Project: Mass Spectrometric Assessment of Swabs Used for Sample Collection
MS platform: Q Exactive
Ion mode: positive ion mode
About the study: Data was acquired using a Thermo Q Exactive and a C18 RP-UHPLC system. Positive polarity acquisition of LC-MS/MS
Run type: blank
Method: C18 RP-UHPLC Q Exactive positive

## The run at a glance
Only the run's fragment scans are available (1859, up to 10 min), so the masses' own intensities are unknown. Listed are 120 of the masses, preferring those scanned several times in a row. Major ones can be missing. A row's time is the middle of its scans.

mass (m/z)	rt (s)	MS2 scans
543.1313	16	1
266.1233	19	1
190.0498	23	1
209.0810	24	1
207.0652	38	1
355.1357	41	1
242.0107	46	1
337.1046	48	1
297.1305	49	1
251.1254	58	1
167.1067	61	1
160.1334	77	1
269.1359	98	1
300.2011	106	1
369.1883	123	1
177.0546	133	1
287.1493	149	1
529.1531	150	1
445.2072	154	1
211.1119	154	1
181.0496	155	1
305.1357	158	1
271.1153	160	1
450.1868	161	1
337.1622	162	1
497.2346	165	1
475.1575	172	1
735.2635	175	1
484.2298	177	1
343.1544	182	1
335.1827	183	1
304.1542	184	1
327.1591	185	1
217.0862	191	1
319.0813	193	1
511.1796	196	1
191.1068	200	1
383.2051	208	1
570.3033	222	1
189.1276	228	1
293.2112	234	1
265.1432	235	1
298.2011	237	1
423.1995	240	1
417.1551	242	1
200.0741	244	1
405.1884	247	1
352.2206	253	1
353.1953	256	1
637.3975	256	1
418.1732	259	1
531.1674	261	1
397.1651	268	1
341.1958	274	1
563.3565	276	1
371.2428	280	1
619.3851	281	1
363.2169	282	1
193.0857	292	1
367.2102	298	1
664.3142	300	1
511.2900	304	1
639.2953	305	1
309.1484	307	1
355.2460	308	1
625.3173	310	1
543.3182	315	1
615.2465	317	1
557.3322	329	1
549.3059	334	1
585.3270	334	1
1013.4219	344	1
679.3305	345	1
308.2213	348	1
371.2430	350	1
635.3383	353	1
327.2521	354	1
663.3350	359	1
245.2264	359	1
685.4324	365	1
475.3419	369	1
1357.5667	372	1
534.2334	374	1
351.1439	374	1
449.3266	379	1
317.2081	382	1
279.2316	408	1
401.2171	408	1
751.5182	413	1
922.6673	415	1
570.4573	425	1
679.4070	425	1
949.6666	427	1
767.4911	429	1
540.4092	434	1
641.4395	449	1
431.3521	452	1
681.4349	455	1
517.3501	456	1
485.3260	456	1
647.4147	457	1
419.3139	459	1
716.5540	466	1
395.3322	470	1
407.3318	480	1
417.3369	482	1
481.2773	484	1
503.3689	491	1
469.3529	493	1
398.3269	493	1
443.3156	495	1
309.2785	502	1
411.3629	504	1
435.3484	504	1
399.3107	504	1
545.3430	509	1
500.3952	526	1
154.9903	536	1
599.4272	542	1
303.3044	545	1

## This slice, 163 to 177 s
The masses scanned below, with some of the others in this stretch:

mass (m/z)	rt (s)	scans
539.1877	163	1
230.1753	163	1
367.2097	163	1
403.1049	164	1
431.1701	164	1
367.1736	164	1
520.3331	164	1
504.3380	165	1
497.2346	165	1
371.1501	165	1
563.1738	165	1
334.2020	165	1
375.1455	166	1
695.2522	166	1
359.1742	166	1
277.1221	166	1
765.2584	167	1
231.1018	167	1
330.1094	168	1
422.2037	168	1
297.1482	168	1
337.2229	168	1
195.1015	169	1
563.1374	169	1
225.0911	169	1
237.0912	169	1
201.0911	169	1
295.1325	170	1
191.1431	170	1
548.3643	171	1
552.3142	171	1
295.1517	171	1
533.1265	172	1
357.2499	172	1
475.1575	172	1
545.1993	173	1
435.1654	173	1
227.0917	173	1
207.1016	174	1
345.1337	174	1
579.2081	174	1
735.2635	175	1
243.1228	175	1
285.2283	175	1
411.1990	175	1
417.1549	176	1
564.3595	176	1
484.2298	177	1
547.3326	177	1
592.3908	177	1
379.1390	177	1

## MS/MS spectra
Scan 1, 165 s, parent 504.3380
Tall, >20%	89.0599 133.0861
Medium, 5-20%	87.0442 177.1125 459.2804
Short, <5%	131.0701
[M+NH4]+ of C22H46O11; best candidate, uncertain: CCOCCOCCOCCOCCOCCOCCOCCOCCOCCOCCO. Estimated probability 0.64.
Peak assignments:
459.2804 C20H43O11+ (C2H7N lost)
177.1125 C8H17O4+
89.0599 C4H9O2+
87.0442 C4H7O2+
Ranked candidates for C22H46O11 [M+NH4]+:
CCOCCOCCOCCOCCOCCOCCOCCOCCOCCOCCO (64%)
OCCOCCOCCOCCOCCCCOCCOCCOCCOCCOCCO (3%)
none of these (33%)

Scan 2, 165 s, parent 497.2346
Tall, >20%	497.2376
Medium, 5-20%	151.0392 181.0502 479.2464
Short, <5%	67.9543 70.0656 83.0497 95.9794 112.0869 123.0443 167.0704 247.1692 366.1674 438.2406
By mass alone: 123.0443 C7H7O2+, 112.0869 C5H10N3+, 83.0497 C5H7O+, 70.0656 C4H8N+. Possible markers: 70.0656 (proline immonium).

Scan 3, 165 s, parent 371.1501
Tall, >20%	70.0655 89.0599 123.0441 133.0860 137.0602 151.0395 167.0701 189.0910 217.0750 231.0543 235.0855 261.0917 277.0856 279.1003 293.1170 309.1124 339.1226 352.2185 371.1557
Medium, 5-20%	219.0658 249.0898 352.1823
By mass alone: 123.0441 C7H7O2+, 89.0599 C4H9O2+, 70.0655 C4H8N+. Possible markers: 89.0599 (polyethylene glycol unit), 70.0655 (proline immonium).

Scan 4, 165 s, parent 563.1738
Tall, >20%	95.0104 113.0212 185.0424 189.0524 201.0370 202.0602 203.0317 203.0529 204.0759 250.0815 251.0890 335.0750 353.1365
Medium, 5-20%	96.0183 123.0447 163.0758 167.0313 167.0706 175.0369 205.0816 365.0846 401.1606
Ion C25H32NaO13+, likely [M+Na]+ of C25H32O13; structure open. Estimated probability 0.97.
Peak assignments:
401.1606 C22H25O7+ (C3H7NaO6 lost)
365.0846 C15H18NaO9+ (C10H14O4 lost)
353.1365 C19H22NaO5+
335.0750 C14H16NaO8+
251.0890 C11H16NaO5+
250.0815 C11H15NaO5+•
204.0759 C10H13NaO3+•
203.0529 C6H12NaO6+
203.0317 C9H8NaO4+
202.0602 C10H11NaO3+•
201.0370 C6H10NaO6+
189.0524 C9H10NaO3+
185.0424 C6H10NaO5+
175.0369 C8H8NaO3+
167.0706 C9H11O3+
167.0313 C6H8NaO4+
163.0758 C10H11O2+
123.0447 C7H7O2+
113.0212 C3H6NaO3+
95.0104 C3H4NaO2+

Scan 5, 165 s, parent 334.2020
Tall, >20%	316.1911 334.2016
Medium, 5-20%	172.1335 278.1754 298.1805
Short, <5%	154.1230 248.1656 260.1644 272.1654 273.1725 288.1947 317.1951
[M+H]+ of C19H27NO4; best candidate, uncertain: Drotebanol, COc1ccc2c(c1OC)C13CCN(C)C(C2)C1(O)CCC(O)C3. Estimated probability 0.60.
Peak assignments:
334.2016 precursor
316.1911 C19H26NO3+ (H2O lost)
298.1805 C19H24NO2+ (2 H2O lost)
278.1754 C16H24NO3+ (C3H4O lost)
272.1654 C17H22NO2+ (C2H6O2 lost)
260.1644 C16H22NO2+ (C3H6O2 lost)
172.1335 C9H18NO2+ (C10H10O2 lost)
154.1230 C9H16NO+ (C10H12O3 lost)
Ranked candidates for C19H27NO4 [M+H]+:
Drotebanol, COc1ccc2c(c1OC)C13CCN(C)C(C2)C1(O)CCC(O)C3 (60%)
Methiosetin, CC(O)C1C(=O)C(=C(O)C2C(C)C=CC3CCCCC32)C(=O)N1C (8%)
none of these (32%)

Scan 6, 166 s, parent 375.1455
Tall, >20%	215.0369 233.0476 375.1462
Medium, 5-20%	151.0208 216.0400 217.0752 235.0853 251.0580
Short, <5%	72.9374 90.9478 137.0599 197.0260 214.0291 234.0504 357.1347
Best ion formula, uncertain: C20H23O7+. This scan alone may not settle the call. Much of the strong signal is not assigned to this ion.

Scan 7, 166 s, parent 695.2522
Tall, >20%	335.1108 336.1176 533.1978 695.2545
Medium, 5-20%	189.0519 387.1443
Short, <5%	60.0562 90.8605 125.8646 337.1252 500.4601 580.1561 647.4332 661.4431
Best ion formula, uncertain: C31H44NaO16+. Estimated probability 0.65.
Peak assignments:
695.2545 precursor
533.1978 C25H34NaO11+ (C6H10O5 lost)
387.1443 C21H23O7+
337.1252 C15H22NaO7+
336.1176 C15H21NaO7+•
335.1108 C15H20NaO7+
189.0519 C9H10NaO3+

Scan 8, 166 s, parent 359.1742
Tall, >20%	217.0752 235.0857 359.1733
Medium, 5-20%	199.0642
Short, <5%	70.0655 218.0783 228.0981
Likely metal adduct ion. Estimated probability 0.77.

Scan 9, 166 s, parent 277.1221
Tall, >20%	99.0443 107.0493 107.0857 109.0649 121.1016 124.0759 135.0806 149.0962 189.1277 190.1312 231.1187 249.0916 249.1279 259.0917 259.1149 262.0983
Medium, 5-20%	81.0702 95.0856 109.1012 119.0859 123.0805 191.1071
Precursor loses CO to 249.1279, C2H4 to 249.0916. By mass alone: 135.0806 C9H11O+, 124.0759 C7H10NO+, 123.0805 C8H11O+, 119.0859 C9H11+, 109.1012 C8H13+, 109.0649 C7H9O+, 107.0857 C8H11+, 107.0493 C7H7O+, 99.0443 C5H7O2+, 95.0856 C7H11+, 81.0702 C6H9+.

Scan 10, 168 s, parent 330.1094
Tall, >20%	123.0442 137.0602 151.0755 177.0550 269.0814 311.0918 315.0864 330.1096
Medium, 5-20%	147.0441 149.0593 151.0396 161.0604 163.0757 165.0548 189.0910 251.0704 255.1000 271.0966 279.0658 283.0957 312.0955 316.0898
Candidate ion formulas, none certain: C14H21NO6P+, score 0.75; C16H16N3O5+, score 0.17. The first would be C14H20NO6P as [M+H]+. Assuming C14H21NO6P+: assigned ions: 189.0910 C12H13O2+, 177.0550 C10H9O3+, 165.0548 C9H9O3+, 163.0757 C10H11O2+, 161.0604 C10H9O2+, 151.0755 C9H11O2+, 151.0396 C8H7O3+, 149.0593 C9H9O2+, 147.0441 C9H7O2+, 137.0602 C8H9O2+, 123.0442 C7H7O2+.

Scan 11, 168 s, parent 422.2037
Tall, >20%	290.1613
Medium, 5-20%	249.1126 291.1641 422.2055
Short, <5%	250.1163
Precursor loses C5H8O4 to 290.1613.

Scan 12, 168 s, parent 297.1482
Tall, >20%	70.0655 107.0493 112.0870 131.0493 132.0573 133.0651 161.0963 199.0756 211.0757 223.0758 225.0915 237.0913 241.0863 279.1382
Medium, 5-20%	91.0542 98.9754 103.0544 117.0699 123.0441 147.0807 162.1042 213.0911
Precursor loses H2O to 279.1382, C4H8 to 241.0863. By mass alone: 123.0441 C7H7O2+, 117.0699 C9H9+, 112.0870 C5H10N3+, 107.0493 C7H7O+, 103.0544 C8H7+, 91.0542 C7H7+, 70.0655 C4H8N+. Possible markers: 70.0655 (proline immonium).

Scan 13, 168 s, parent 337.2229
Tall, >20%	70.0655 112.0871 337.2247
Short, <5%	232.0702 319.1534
Candidate ion formulas, none certain: C17H29N4O3+, score 0.47. By mass alone: 112.0871 C5H10N3+, 70.0655 C4H8N+. Possible markers: 70.0655 (proline immonium).

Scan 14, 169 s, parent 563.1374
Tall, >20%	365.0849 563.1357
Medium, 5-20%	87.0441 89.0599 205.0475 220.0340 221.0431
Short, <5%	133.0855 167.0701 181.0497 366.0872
Tentatively COc1cc(C(=O)OCC2OC(Oc3c(OC)cc(C(=O)O)cc3OC)C(O)C(O)C2O)cc(OC)c1O or a related isomer (C24H28O14, [M+Na]+). Estimated probability 0.61.
Peak assignments:
563.1357 precursor
365.0849 C15H18NaO9+ (C9H10O5 lost)
221.0431 C9H10NaO5+
205.0475 C9H10NaO4+
181.0497 C9H9O4+
89.0599 C4H9O2+
87.0441 C4H7O2+

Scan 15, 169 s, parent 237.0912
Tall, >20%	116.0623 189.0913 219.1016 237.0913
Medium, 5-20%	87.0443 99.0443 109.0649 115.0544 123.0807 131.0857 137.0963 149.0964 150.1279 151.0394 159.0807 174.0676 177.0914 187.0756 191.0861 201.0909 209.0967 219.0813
Best ion formula, uncertain: C16H13O2+.

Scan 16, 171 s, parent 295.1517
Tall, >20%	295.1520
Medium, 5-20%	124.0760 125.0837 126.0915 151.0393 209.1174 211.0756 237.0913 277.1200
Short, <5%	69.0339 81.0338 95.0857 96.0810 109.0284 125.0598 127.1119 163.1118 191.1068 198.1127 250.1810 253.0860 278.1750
Best ion formula, uncertain: C14H24NaO5+. This ion alone may not settle the call.

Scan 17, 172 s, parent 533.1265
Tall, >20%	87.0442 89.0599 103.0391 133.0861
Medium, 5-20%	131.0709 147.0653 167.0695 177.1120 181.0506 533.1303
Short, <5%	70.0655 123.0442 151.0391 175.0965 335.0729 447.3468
Best ion formula, uncertain: C23H26NaO13+. This scan alone may not settle the call. Estimated probability 0.83.
Peak assignments:
533.1303 precursor
181.0506 C9H9O4+
177.1120 C8H17O4+
167.0695 C9H11O3+
151.0391 C8H7O3+
147.0653 C6H11O4+
131.0709 C6H11O3+
103.0391 C4H7O3+
89.0599 C4H9O2+
87.0442 C4H7O2+
Ranked candidates for C23H26O13 [M+Na]+:
COc1cc(C(=O)O)ccc1OC1OC(COC(=O)c2cc(OC)c(O)c(OC)c2)C(O)C(O)C1O (12%)
COc1cc(C(=O)OCC2OC(Oc3cccc(C(=O)O)c3OC)C(O)C(O)C2O)cc(OC)c1O (3%)
none of these (85%)

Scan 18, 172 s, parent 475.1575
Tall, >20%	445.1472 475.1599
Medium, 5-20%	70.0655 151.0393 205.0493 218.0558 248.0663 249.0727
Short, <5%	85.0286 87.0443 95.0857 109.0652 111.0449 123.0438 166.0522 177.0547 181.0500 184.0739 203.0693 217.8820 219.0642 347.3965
Precursor loses CH2O to 445.1472. By mass alone: 111.0449 C6H7O2+, 109.0652 C7H9O+, 95.0857 C7H11+, 87.0443 C4H7O2+, 85.0286 C4H5O2+, 70.0655 C4H8N+. Possible markers: 70.0655 (proline immonium).

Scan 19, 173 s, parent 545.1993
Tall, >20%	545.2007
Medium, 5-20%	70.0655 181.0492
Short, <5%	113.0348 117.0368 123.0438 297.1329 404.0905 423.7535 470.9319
By mass alone: 113.0348 C4H5N2O2+, 70.0655 C4H8N+. Possible markers: 70.0655 (proline immonium).

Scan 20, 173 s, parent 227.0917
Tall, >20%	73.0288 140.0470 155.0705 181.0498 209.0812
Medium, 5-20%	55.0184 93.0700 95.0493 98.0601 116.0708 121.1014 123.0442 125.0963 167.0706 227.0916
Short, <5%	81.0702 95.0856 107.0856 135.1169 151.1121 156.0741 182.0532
Tentatively COc1cc(C(=O)CCO)cc(OC)c1O or a related isomer (C11H14O5, [M+H]+). Estimated probability 0.50.
Peak assignments:
227.0916 precursor
209.0812 C11H13O4+ (H2O lost)
181.0498 C9H9O4+ (C2H6O lost)
167.0706 C9H11O3+ (C2H4O2 lost)
155.0705 C8H11O3+ (C3H4O2 lost)
140.0470 C7H8O3+•
123.0442 C7H7O2+ (C4H8O3 lost)
107.0856 C8H11+ (C3H4O5 lost)
95.0493 C6H7O+ (C5H8O4 lost)
93.0700 C7H9+ (C4H6O5 lost)
81.0702 C6H9+ (C5H6O5 lost)
73.0288 C3H5O2+ (C8H10O3 lost)
55.0184 C3H3O+ (C8H12O4 lost)
Ranked candidates for C11H14O5 [M+H]+:
COc1cc(C(=O)CCO)cc(OC)c1O (44%)
COc1cc(C(=O)CCO)cc(CO)c1O (3%)
none of these (53%)

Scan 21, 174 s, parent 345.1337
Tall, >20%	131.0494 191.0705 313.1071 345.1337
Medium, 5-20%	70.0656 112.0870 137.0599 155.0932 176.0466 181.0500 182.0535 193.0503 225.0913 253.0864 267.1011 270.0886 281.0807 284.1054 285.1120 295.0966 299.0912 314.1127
Precursor loses CH4O to 313.1071, C2H4O2 to 285.1120. By mass alone: 112.0870 C5H10N3+, 70.0656 C4H8N+. Possible markers: 70.0656 (proline immonium).

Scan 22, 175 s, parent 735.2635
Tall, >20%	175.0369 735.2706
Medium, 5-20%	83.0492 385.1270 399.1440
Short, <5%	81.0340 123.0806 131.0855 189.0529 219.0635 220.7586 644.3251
Best ion formula, uncertain: C37H44NaO14+. Estimated probability 0.66.
Peak assignments:
735.2706 precursor
399.1440 C22H23O7+
175.0369 C8H8NaO3+
131.0855 C10H11+
83.0492 C5H7O+
Ranked candidates for C37H44O14 [M+Na]+:
COc1cc(C(O)C(CO)Oc2ccc(C(O)C(CO)Oc3ccc(C(O)C(CO)c4ccc(O)c(OC)c4)cc3OC)cc2OC)ccc1O (13%)
none of these (87%)

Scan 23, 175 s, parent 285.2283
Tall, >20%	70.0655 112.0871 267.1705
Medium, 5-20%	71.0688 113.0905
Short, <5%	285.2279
Candidate ion formulas, none certain: C14H29N4O2+, score 0.23. By mass alone: 112.0871 C5H10N3+, 70.0655 C4H8N+. Possible markers: 70.0655 (proline immonium).

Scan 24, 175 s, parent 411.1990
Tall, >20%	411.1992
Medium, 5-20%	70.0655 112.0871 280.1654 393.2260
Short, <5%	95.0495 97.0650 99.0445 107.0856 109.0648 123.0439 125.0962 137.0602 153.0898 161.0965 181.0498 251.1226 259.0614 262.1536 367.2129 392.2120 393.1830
Candidate ion formulas, none certain: C17H27N6O6+, score 0.08. By mass alone: 137.0602 C8H9O2+, 112.0871 C5H10N3+, 109.0648 C7H9O+, 107.0856 C8H11+, 99.0445 C5H7O2+, 97.0650 C6H9O+, 95.0495 C6H7O+, 70.0655 C4H8N+. Possible markers: 70.0655 (proline immonium).

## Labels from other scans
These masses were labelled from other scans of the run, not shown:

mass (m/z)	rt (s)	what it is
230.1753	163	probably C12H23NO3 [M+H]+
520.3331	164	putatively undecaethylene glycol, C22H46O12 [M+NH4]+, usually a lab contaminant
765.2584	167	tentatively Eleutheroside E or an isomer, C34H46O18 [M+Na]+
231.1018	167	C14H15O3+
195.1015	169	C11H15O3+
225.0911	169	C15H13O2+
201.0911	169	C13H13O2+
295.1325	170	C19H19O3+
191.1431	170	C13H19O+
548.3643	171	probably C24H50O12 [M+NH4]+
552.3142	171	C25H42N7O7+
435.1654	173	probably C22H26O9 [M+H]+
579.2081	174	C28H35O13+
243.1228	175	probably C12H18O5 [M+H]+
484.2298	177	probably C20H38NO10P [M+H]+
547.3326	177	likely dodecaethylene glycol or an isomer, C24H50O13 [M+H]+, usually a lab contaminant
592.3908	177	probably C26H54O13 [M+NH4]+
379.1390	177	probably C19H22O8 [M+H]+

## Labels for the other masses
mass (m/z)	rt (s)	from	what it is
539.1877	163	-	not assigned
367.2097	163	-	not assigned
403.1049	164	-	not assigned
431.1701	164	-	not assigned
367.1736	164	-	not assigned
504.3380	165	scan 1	tentatively CCOCCOCCOCCOCCOCCOCCOCCOCCOCCOCCO, C22H46O11 [M+NH4]+, usually a lab contaminant
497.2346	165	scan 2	not assigned
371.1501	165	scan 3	not assigned
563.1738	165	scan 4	probably C25H32O13 [M+Na]+
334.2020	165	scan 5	tentatively Drotebanol, C19H27NO4 [M+H]+
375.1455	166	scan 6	tentatively C20H23O7+ (the spectrum may be mixed)
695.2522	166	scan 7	tentatively C31H44NaO16+
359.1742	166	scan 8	probably a metal adduct ion
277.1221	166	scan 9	not assigned
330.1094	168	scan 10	not assigned
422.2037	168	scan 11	not assigned
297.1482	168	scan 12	not assigned
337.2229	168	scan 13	not assigned
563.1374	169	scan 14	tentatively COc1cc(C(=O)OCC2OC(Oc3c(OC)cc(C(=O)O)cc3OC)C(O)C(O)C2O)cc(OC)c1O or an isomer, C24H28O14 [M+Na]+
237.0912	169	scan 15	tentatively C16H13O2+
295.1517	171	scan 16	tentatively C14H24NaO5+
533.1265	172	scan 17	tentatively C23H26NaO13+
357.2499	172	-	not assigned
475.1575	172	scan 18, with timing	probably [2M+Na]+ of the molecule that gives 227.0917 (tentatively COc1cc(C(=O)CCO)cc(OC)c1O or an isomer)
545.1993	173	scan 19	not assigned
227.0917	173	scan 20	tentatively COc1cc(C(=O)CCO)cc(OC)c1O or an isomer, C11H14O5 [M+H]+
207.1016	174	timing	probably [M+H-2H2O]+ of the molecule that gives 243.1228 (C12H18O5)
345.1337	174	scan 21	not assigned
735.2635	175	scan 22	tentatively C37H44NaO14+
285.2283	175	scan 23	not assigned
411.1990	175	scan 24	not assigned
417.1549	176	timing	probably [M+H-H2O]+ of the molecule that gives 435.1654 (C22H26O9)
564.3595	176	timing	probably [M+NH4]+ of the molecule that gives 547.3326 (likely dodecaethylene glycol or an isomer), usually a lab contaminant

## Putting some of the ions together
- At 173 s, 2 masses probably come from one molecule, C22H26O9: 435.1654 [M+H]+ and 417.1549 [M+H-H2O]+.
- At 173 s, 2 masses probably come from one molecule, tentatively COc1cc(C(=O)CCO)cc(OC)c1O or an isomer (C11H14O5): 227.0917 [M+H]+ and 475.1575 [2M+Na]+.
- At 175 s, 2 masses probably come from one molecule, C12H18O5: 243.1228 [M+H]+ and 207.1016 [M+H-2H2O]+.
- At 177 s, 2 masses probably come from one molecule, likely dodecaethylene glycol or an isomer (C24H50O13), usually a lab contaminant: 547.3326 [M+H]+ and 564.3595 [M+NH4]+.